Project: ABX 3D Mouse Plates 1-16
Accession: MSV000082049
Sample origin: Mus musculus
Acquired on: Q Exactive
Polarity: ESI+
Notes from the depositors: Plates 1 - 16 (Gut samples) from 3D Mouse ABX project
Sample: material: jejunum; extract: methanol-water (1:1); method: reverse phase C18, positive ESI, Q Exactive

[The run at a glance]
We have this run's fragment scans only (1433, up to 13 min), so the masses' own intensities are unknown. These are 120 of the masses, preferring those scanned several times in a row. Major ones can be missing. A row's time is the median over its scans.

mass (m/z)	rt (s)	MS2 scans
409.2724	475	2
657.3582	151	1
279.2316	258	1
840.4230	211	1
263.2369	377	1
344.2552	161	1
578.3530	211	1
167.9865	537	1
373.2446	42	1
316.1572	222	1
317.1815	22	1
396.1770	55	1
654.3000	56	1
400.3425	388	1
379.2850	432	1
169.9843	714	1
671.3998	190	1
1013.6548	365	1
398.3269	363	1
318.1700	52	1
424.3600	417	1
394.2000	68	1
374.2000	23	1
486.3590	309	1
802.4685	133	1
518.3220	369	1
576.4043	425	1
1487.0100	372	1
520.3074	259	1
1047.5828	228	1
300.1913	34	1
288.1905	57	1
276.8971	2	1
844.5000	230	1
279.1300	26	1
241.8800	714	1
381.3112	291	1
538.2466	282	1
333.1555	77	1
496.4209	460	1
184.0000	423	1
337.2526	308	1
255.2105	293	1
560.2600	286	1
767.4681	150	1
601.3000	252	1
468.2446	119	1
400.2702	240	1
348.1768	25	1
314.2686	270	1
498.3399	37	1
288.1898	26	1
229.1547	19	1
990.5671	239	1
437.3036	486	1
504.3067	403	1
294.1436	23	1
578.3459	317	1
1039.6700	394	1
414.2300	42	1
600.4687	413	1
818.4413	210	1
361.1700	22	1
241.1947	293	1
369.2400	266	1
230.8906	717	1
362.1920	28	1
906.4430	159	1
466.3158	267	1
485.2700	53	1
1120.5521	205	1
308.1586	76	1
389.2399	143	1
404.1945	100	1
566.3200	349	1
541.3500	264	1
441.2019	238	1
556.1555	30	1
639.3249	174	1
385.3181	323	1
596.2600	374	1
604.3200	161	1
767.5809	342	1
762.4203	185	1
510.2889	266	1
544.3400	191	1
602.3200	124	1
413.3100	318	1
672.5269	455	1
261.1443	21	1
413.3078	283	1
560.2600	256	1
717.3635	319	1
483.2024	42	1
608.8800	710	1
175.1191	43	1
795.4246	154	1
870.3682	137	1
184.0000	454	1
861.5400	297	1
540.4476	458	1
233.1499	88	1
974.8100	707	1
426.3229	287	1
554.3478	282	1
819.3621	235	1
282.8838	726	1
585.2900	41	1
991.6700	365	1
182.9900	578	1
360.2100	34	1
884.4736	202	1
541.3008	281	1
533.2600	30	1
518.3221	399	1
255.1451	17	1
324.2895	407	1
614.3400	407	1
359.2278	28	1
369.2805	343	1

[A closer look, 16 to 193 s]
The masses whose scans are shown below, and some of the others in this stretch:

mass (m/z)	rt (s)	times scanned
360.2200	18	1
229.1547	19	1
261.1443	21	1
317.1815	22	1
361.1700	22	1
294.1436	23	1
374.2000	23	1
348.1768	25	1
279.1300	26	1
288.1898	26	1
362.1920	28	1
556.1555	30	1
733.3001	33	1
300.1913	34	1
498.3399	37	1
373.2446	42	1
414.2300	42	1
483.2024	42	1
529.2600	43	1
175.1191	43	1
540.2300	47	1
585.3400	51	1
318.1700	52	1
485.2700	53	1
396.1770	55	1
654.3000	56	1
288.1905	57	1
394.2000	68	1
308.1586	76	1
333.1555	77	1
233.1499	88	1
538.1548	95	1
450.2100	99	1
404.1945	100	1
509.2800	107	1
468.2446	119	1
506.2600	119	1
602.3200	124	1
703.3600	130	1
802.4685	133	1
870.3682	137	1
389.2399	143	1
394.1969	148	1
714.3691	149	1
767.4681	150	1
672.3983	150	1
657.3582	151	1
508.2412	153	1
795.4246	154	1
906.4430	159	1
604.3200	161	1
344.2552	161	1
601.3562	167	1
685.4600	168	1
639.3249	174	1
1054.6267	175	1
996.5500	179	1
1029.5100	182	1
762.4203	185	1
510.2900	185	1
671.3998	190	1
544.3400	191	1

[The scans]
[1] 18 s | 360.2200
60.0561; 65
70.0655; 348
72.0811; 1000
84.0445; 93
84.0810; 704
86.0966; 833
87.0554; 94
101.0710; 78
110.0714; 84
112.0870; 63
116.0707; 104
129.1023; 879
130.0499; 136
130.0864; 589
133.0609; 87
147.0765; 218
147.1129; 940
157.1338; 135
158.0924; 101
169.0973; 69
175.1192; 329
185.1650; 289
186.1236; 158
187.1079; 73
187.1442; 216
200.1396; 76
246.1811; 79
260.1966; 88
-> Small ions: 158.0924 C6H12N3O2+, 157.1338 C8H17N2O+, 147.1129 C6H15N2O2+, 147.0765 C5H11N2O3+, 130.0864 C6H12NO2+, 130.0499 C5H8NO3+, 116.0707 C5H10NO2+, 112.0870 C5H10N3+, 110.0714 C5H8N3+, 101.0710 C4H9N2O+, 87.0554 C3H7N2O+, 86.0966 C5H12N+, 84.0810 C5H10N+, 84.0445 C4H6NO+, 72.0811 C4H10N+, 70.0655 C4H8N+.

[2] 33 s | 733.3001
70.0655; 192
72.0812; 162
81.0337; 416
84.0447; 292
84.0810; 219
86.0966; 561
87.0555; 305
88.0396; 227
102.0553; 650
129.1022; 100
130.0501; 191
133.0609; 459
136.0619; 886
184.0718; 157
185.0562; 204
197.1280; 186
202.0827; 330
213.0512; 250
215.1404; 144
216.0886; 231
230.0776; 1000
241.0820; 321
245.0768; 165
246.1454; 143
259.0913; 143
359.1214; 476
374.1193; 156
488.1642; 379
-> Likely formula C28H44N8O15 ([M+H]+, ion C28H45N8O15+). This scan alone may not settle the call.
Peak formulas, by exact mass: 70.0655 C4H8N+; 72.0812 C4H10N+; 81.0337 C5H5O+; 84.0447 C4H6NO+; 84.0810 C5H10N+; 86.0966 C5H12N+; 87.0555 C3H7N2O+; 88.0396 C3H6NO2+; 102.0553 C4H8NO2+; 130.0501 C5H8NO3+; 133.0609 C4H9N2O3+; 136.0619 C5H6N5+; 184.0718 C7H10N3O3+; 185.0562 C7H9N2O4+; 197.1280 C10H17N2O2+; 202.0827 C7H12N3O4+; 213.0512 C8H9N2O5+; 216.0886 C10H10N5O+; 230.0776 C8H12N3O5+; 241.0820 C10H13N2O5+; 245.0768 C9H13N2O6+; 246.1454 C10H20N3O4+; 488.1642 C18H26N5O11+

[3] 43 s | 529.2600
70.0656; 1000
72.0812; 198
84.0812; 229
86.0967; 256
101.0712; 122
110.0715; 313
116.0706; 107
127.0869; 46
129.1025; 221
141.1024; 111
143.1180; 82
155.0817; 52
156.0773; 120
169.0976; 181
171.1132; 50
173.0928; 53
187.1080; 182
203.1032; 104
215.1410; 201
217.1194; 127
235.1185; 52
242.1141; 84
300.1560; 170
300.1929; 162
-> Tentative composition C22H37N6O9+. Another ion of the same compound would help confirm this.
Peak formulas, by exact mass: 70.0656 C4H8N+; 72.0812 C4H10N+; 84.0812 C5H10N+; 86.0967 C5H12N+; 101.0712 C4H9N2O+; 110.0715 C5H8N3+; 116.0706 C5H10NO2+; 127.0869 C6H11N2O+; 141.1024 C7H13N2O+; 143.1180 C7H15N2O+; 155.0817 C7H11N2O2+; 156.0773 C6H10N3O2+; 169.0976 C8H13N2O2+; 171.1132 C8H15N2O2+; 173.0928 C7H13N2O3+; 187.1080 C8H15N2O3+; 203.1032 C8H15N2O4+; 242.1141 C10H16N3O4+; 300.1560 C13H22N3O5+; 300.1929 C14H26N3O4+

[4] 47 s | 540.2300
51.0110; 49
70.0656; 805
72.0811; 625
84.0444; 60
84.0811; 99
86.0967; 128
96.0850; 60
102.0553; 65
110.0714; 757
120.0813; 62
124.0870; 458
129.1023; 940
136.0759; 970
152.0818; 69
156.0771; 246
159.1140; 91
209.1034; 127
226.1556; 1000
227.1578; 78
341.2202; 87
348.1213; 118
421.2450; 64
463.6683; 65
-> Likely formula C23H33N5O10 ([M+H]+, ion C23H34N5O10+). Likely class: Polypeptides. This scan alone may not settle the call.
Peak formulas, by exact mass: 70.0656 C4H8N+; 72.0811 C4H10N+; 84.0444 C4H6NO+; 84.0811 C5H10N+; 86.0967 C5H12N+; 102.0553 C4H8NO2+; 110.0714 C5H8N3+; 120.0813 C8H10N+; 124.0870 C6H10N3+; 136.0759 C8H10NO+; 152.0818 C7H10N3O+; 156.0771 C6H10N3O2+; 159.1140 C7H15N2O2+; 209.1034 C9H13N4O2+; 226.1556 C11H20N3O2+; 348.1213 C18H20O7+•; 421.2450 C21H33N4O5+ (C2HNO5 lost)

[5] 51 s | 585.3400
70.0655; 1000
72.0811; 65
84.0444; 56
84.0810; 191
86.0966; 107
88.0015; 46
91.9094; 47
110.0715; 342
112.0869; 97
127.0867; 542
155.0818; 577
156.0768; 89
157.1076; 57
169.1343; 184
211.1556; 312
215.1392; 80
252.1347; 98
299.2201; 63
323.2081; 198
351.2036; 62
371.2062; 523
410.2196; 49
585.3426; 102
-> Small ions: 169.1343 C9H17N2O+, 156.0768 C6H10N3O2+, 155.0818 C7H11N2O2+, 127.0867 C6H11N2O+, 112.0869 C5H10N3+, 110.0715 C5H8N3+, 86.0966 C5H12N+, 84.0810 C5H10N+, 84.0444 C4H6NO+, 72.0811 C4H10N+, 70.0655 C4H8N+. Tentative formulas, best first: C30H45N6O6+, score 0.08.

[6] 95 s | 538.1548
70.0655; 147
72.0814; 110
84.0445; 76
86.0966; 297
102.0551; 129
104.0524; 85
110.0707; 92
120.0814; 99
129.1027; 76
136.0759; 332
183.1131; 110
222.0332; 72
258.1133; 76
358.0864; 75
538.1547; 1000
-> Small ions: 136.0759 C8H10NO+, 120.0814 C8H10N+, 110.0707 C5H8N3+, 102.0551 C4H8NO2+, 86.0966 C5H12N+, 84.0445 C4H6NO+, 72.0814 C4H10N+, 70.0655 C4H8N+.

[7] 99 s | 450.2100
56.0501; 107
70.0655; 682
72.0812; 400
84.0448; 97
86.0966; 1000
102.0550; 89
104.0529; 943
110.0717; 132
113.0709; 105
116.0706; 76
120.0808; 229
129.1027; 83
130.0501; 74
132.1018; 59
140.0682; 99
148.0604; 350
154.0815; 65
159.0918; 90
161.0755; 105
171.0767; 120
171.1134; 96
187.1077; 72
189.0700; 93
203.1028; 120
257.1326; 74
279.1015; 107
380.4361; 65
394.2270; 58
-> Small ions: 171.1134 C8H15N2O2+, 171.0767 C7H11N2O3+, 159.0918 C10H11N2+, 130.0501 C5H8NO3+, 120.0808 C8H10N+, 116.0706 C5H10NO2+, 113.0709 C5H9N2O+, 102.0550 C4H8NO2+, 86.0966 C5H12N+, 84.0448 C4H6NO+, 72.0812 C4H10N+, 70.0655 C4H8N+, 56.0501 C3H6N+.

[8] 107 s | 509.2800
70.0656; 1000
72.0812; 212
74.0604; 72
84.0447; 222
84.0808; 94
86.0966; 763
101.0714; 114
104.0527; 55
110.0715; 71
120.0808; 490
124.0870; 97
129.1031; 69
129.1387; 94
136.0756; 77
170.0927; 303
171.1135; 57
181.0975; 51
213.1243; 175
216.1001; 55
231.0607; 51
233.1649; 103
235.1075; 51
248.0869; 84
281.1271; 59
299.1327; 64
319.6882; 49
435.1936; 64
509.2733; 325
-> Small ions: 171.1135 C8H15N2O2+, 170.0927 C7H12N3O2+, 129.1387 C7H17N2+, 124.0870 C6H10N3+, 120.0808 C8H10N+, 110.0715 C5H8N3+, 101.0714 C4H9N2O+, 86.0966 C5H12N+, 84.0808 C5H10N+, 84.0447 C4H6NO+, 74.0604 C3H8NO+, 72.0812 C4H10N+, 70.0656 C4H8N+. Tentative formulas, best first: C25H41N4O5S+, score 0.15.

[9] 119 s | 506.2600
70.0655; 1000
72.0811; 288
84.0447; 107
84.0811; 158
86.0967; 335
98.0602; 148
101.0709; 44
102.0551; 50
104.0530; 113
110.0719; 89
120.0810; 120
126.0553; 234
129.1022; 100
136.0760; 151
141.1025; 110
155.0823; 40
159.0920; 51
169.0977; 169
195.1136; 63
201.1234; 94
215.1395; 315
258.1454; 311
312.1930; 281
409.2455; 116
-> Tentative composition C22H37N5NaO7+. Another ion of the same compound would help confirm this.
Peak formulas, by exact mass: 70.0655 C4H8N+; 72.0811 C4H10N+; 84.0447 C4H6NO+; 84.0811 C5H10N+; 86.0967 C5H12N+; 98.0602 C5H8NO+; 101.0709 C4H9N2O+; 102.0551 C4H8NO2+; 110.0719 C5H8N3+; 120.0810 C8H10N+; 126.0553 C6H8NO2+; 136.0760 C8H10NO+; 141.1025 C7H13N2O+; 155.0823 C7H11N2O2+; 159.0920 C10H11N2+; 169.0977 C8H13N2O2+; 195.1136 C10H15N2O2+; 201.1234 C9H17N2O3+; 215.1395 C10H19N2O3+; 258.1454 C11H20N3O4+; 409.2455 C20H33N4O5+ (C2H4NNaO2 lost)

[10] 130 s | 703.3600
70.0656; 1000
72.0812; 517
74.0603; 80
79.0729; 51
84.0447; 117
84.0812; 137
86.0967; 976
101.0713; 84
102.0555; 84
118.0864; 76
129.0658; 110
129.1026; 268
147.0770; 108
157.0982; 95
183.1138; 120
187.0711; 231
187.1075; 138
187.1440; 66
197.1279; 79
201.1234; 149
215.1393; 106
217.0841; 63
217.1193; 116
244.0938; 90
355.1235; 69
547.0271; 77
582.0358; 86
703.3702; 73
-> Small ions: 147.0770 C5H11N2O3+, 129.0658 C5H9N2O2+, 118.0864 C5H12NO2+, 102.0555 C4H8NO2+, 101.0713 C4H9N2O+, 86.0967 C5H12N+, 84.0812 C5H10N+, 84.0447 C4H6NO+, 74.0603 C3H8NO+, 72.0812 C4H10N+, 70.0656 C4H8N+. Tentative formulas, best first: C40H51N2O9+, score 0.08.

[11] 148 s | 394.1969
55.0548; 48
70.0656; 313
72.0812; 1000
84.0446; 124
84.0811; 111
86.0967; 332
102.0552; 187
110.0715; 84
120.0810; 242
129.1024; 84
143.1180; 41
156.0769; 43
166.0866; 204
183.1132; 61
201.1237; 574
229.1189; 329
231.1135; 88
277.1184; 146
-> Tentatively Val-Glu-Phe, CC(C)C(N)C(=O)NC(CCC(=O)O)C(=O)NC(Cc1ccccc1)C(=O)O or a related isomer (C19H27N3O6, [M+H]+). Likely class: Carboxylic acids and derivatives.
Peak formulas, by exact mass: 55.0548 C4H7+; 70.0656 C4H8N+; 72.0812 C4H10N+; 84.0446 C4H6NO+; 84.0811 C5H10N+; 86.0967 C5H12N+; 102.0552 C4H8NO2+; 110.0715 C5H8N3+; 120.0810 C8H10N+; 143.1180 C7H15N2O+; 156.0769 C6H10N3O2+; 166.0866 C9H12NO2+; 183.1132 C9H15N2O2+; 201.1237 C9H17N2O3+ (C10H11NO3 lost); 229.1189 C10H17N2O4+ (C9H11NO2 lost); 231.1135 C13H15N2O2+ (C6H13NO4 lost); 277.1184 C14H17N2O4+ (C5H11NO2 lost)

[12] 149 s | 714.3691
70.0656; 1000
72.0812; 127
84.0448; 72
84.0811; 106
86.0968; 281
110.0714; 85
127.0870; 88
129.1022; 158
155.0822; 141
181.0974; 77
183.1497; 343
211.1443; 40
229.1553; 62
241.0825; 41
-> Small ions: 155.0822 C7H11N2O2+, 127.0870 C6H11N2O+, 110.0714 C5H8N3+, 86.0968 C5H12N+, 84.0811 C5H10N+, 84.0448 C4H6NO+, 72.0812 C4H10N+, 70.0656 C4H8N+.

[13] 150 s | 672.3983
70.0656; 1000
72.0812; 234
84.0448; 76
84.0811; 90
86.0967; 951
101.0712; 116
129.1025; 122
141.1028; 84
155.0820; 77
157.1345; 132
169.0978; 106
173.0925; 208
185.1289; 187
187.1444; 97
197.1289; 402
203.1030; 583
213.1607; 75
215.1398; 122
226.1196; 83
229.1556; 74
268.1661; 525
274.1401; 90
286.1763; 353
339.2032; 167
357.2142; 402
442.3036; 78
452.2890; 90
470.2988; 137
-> Small ions: 173.0925 C7H13N2O3+, 169.0978 C8H13N2O2+, 157.1345 C8H17N2O+, 155.0820 C7H11N2O2+, 141.1028 C7H13N2O+, 101.0712 C4H9N2O+, 86.0967 C5H12N+, 84.0811 C5H10N+, 84.0448 C4H6NO+, 72.0812 C4H10N+, 70.0656 C4H8N+.

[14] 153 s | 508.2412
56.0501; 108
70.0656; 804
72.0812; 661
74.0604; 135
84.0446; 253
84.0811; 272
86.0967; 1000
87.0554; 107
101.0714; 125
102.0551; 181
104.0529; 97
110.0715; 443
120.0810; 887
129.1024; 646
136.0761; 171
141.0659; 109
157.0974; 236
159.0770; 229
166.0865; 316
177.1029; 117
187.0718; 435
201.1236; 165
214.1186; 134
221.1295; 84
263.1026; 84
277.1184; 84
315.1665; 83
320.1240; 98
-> Tentatively Asn-Leu-Phe-Asp, CC(C)CC(NC(=O)C(N)CC(N)=O)C(=O)NC(Cc1ccccc1)C(=O)NC(CC(=O)O)C(=O)O or a related isomer (C23H33N5O8, [M+H]+).
Peak formulas, by exact mass: 56.0501 C3H6N+; 70.0656 C4H8N+; 72.0812 C4H10N+; 74.0604 C3H8NO+; 84.0446 C4H6NO+; 84.0811 C5H10N+; 86.0967 C5H12N+; 87.0554 C3H7N2O+; 101.0714 C4H9N2O+; 102.0551 C4H8NO2+; 110.0715 C5H8N3+; 120.0810 C8H10N+; 136.0761 C8H10NO+; 141.0659 C6H9N2O2+; 157.0974 C7H13N2O2+; 159.0770 C6H11N2O3+; 166.0865 C9H12NO2+; 177.1029 C10H13N2O+; 187.0718 C7H11N2O4+; 201.1236 C9H17N2O3+; 214.1186 C9H16N3O3+; 221.1295 C12H17N2O2+; 263.1026 C13H15N2O4+; 277.1184 C14H17N2O4+; 315.1665 C13H23N4O5+ (C10H11NO3 lost); 320.1240 C15H18N3O5+ (C8H16N2O3 lost)

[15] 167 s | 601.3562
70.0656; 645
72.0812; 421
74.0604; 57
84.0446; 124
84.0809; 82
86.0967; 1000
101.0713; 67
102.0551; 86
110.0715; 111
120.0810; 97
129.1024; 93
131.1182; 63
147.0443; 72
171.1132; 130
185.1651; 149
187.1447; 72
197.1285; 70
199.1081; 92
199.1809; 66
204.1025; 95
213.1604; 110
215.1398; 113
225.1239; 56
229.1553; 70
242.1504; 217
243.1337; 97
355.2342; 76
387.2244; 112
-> Small ions: 171.1132 C8H15N2O2+, 131.1182 C6H15N2O+, 120.0810 C8H10N+, 110.0715 C5H8N3+, 102.0551 C4H8NO2+, 101.0713 C4H9N2O+, 86.0967 C5H12N+, 84.0809 C5H10N+, 84.0446 C4H6NO+, 74.0604 C3H8NO+, 72.0812 C4H10N+, 70.0656 C4H8N+. Tentative formulas, best first: C27H49N6O9+, score 0.33.

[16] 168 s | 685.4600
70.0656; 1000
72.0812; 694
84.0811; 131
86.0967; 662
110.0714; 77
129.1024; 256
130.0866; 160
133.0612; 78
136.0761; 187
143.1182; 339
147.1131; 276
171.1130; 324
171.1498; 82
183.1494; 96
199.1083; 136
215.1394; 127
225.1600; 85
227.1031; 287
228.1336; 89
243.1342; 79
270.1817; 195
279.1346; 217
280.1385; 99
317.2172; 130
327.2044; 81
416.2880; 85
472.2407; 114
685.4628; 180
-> Likely formula C32H60N8O8 ([M+H]+, ion C32H61N8O8+).
Peak formulas, by exact mass: 70.0656 C4H8N+; 72.0812 C4H10N+; 84.0811 C5H10N+; 86.0967 C5H12N+; 110.0714 C5H8N3+; 130.0866 C6H12NO2+; 133.0612 C4H9N2O3+; 136.0761 C8H10NO+; 143.1182 C7H15N2O+; 147.1131 C6H15N2O2+; 171.1130 C8H15N2O2+; 171.1498 C9H19N2O+; 183.1494 C10H19N2O+; 199.1083 C9H15N2O3+; 215.1394 C10H19N2O3+; 225.1600 C12H21N2O2+; 227.1031 C10H15N2O4+; 243.1342 C11H19N2O4+; 270.1817 C13H24N3O3+; 416.2880 C19H38N5O5+; 472.2407 C20H34N5O8+; 685.4628 C32H61N8O8+ (precursor)

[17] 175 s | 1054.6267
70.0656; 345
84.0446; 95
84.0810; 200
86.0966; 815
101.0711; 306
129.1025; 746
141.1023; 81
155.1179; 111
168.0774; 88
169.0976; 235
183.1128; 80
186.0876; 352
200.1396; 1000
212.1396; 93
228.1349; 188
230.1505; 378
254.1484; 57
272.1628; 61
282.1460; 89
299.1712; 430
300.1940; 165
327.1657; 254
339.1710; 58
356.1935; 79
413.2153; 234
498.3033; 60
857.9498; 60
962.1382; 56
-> Small ions: 169.0976 C8H13N2O2+, 155.1179 C8H15N2O+, 141.1023 C7H13N2O+, 101.0711 C4H9N2O+, 86.0966 C5H12N+, 84.0810 C5H10N+, 84.0446 C4H6NO+, 70.0656 C4H8N+.

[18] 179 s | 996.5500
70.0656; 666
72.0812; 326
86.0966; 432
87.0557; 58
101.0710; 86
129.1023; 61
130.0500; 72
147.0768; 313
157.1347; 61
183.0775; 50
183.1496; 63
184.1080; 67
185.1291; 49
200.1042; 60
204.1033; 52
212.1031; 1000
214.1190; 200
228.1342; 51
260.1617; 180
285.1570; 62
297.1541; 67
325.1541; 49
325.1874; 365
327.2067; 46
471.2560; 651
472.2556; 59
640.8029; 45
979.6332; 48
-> Likely formula C24H35N5O6 ([2M+NH4]+, ion C48H74N11O12+). Another ion of the same compound would help confirm this.
Peak formulas, by exact mass: 70.0656 C4H8N+; 72.0812 C4H10N+; 86.0966 C5H12N+; 87.0557 C3H7N2O+; 101.0710 C4H9N2O+; 130.0500 C5H8NO3+; 147.0768 C5H11N2O3+; 157.1347 C8H17N2O+; 183.0775 C8H11N2O3+; 183.1496 C10H19N2O+; 184.1080 C8H14N3O2+; 185.1291 C9H17N2O2+; 200.1042 C8H14N3O3+; 212.1031 C9H14N3O3+; 214.1190 C9H16N3O3+; 228.1342 C10H18N3O3+; 325.1541 C19H21N2O3+; 327.2067 C20H27N2O2+

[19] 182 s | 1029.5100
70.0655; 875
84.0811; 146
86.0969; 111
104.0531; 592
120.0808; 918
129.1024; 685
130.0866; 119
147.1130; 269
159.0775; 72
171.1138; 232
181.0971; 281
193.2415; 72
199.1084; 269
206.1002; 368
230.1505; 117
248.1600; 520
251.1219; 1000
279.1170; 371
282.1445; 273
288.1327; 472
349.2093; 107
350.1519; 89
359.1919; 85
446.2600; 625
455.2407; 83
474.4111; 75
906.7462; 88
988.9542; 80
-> Tentative composition C48H73N10O13S+.
Ranked candidates for C48H72N10O13S [M+H]+: CSCCC(N)C(=O)NC(Cc1ccccc1)C(=O)NC(C)C(=O)NC(CO)C(=O)NC(Cc1ccccc1)C(=O)N1CCCC1C(=O)NC(C(=O)NC(C(=O)NC(CCCCN)C(=O)O)C(C)O)C(C)O (in silico): 12%; other: 88%
Peak formulas, by exact mass: 70.0655 C4H8N+; 84.0811 C5H10N+; 86.0969 C5H12N+; 104.0531 C4H10NS+; 120.0808 C8H10N+; 130.0866 C6H12NO2+; 147.1130 C6H15N2O2+; 159.0775 C6H11N2O3+; 171.1138 C8H15N2O2+; 181.0971 C9H13N2O2+; 230.1505 C10H20N3O3+; 248.1600 C10H22N3O4+; 282.1445 C13H20N3O4+

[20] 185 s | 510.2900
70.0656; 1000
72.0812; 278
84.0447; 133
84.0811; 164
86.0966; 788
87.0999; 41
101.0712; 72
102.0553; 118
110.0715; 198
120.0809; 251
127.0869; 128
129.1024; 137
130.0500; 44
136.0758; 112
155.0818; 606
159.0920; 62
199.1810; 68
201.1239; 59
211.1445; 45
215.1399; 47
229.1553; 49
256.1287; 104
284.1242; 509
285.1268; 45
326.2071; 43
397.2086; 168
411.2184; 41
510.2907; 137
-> Small ions: 159.0920 C10H11N2+, 155.0818 C7H11N2O2+, 136.0758 C8H10NO+, 127.0869 C6H11N2O+, 120.0809 C8H10N+, 110.0715 C5H8N3+, 102.0553 C4H8NO2+, 101.0712 C4H9N2O+, 86.0966 C5H12N+, 84.0811 C5H10N+, 84.0447 C4H6NO+, 72.0812 C4H10N+, 70.0656 C4H8N+.

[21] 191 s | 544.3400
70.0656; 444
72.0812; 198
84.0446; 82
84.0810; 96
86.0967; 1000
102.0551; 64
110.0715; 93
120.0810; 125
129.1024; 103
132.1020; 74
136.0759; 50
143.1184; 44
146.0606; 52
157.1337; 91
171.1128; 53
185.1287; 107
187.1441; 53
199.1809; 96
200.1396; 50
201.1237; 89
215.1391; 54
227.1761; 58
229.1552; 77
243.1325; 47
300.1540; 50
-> Small ions: 157.1337 C8H17N2O+, 136.0759 C8H10NO+, 132.1020 C6H14NO2+, 120.0810 C8H10N+, 110.0715 C5H8N3+, 102.0551 C4H8NO2+, 86.0967 C5H12N+, 84.0810 C5H10N+, 84.0446 C4H6NO+, 72.0812 C4H10N+, 70.0656 C4H8N+.

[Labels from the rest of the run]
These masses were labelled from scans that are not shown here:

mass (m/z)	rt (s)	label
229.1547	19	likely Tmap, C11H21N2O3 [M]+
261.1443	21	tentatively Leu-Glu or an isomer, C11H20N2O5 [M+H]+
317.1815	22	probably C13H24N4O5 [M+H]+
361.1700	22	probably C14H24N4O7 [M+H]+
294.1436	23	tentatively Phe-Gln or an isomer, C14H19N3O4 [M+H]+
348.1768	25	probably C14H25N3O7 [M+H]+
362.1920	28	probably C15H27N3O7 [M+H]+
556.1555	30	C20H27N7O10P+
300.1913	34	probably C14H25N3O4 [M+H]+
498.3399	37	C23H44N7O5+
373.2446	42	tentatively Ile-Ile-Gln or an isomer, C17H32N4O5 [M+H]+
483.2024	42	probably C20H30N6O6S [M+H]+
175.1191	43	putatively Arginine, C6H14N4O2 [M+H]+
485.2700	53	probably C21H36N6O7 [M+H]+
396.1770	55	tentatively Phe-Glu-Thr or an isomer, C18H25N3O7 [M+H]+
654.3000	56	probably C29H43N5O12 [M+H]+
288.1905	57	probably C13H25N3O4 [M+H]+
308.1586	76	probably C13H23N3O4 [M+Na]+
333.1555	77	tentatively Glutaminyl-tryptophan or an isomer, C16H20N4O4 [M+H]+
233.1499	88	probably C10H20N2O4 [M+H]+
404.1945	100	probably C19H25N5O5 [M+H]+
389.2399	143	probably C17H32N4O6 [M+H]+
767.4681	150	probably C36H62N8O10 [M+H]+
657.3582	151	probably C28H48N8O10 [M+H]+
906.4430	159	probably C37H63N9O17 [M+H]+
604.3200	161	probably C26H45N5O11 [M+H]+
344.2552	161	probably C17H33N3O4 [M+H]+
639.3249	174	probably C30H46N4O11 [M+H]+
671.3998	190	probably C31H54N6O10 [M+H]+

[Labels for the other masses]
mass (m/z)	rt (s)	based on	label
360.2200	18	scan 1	unlabelled
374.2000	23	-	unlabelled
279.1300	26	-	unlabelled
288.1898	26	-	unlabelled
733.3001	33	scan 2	probably C28H44N8O15 [M+H]+
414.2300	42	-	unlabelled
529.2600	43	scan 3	tentatively C22H37N6O9+
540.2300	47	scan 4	probably C23H33N5O10 [M+H]+
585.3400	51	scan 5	unlabelled
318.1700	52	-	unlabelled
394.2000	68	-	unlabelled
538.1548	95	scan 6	unlabelled
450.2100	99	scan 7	unlabelled
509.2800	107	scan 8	unlabelled
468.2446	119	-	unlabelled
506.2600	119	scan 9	tentatively C22H37N5NaO7+
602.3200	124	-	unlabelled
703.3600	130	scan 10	unlabelled
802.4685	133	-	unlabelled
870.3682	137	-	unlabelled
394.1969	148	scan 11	tentatively Val-Glu-Phe or an isomer, C19H27N3O6 [M+H]+
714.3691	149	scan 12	unlabelled
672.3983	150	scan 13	unlabelled
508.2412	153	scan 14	tentatively Asn-Leu-Phe-Asp or an isomer, C23H33N5O8 [M+H]+
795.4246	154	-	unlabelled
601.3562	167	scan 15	unlabelled
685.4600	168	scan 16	probably C32H60N8O8 [M+H]+
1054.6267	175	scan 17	unlabelled
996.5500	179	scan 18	probably C24H35N5O6 [2M+NH4]+
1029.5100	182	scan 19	tentatively C48H73N10O13S+
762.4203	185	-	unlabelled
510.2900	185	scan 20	unlabelled
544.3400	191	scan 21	unlabelled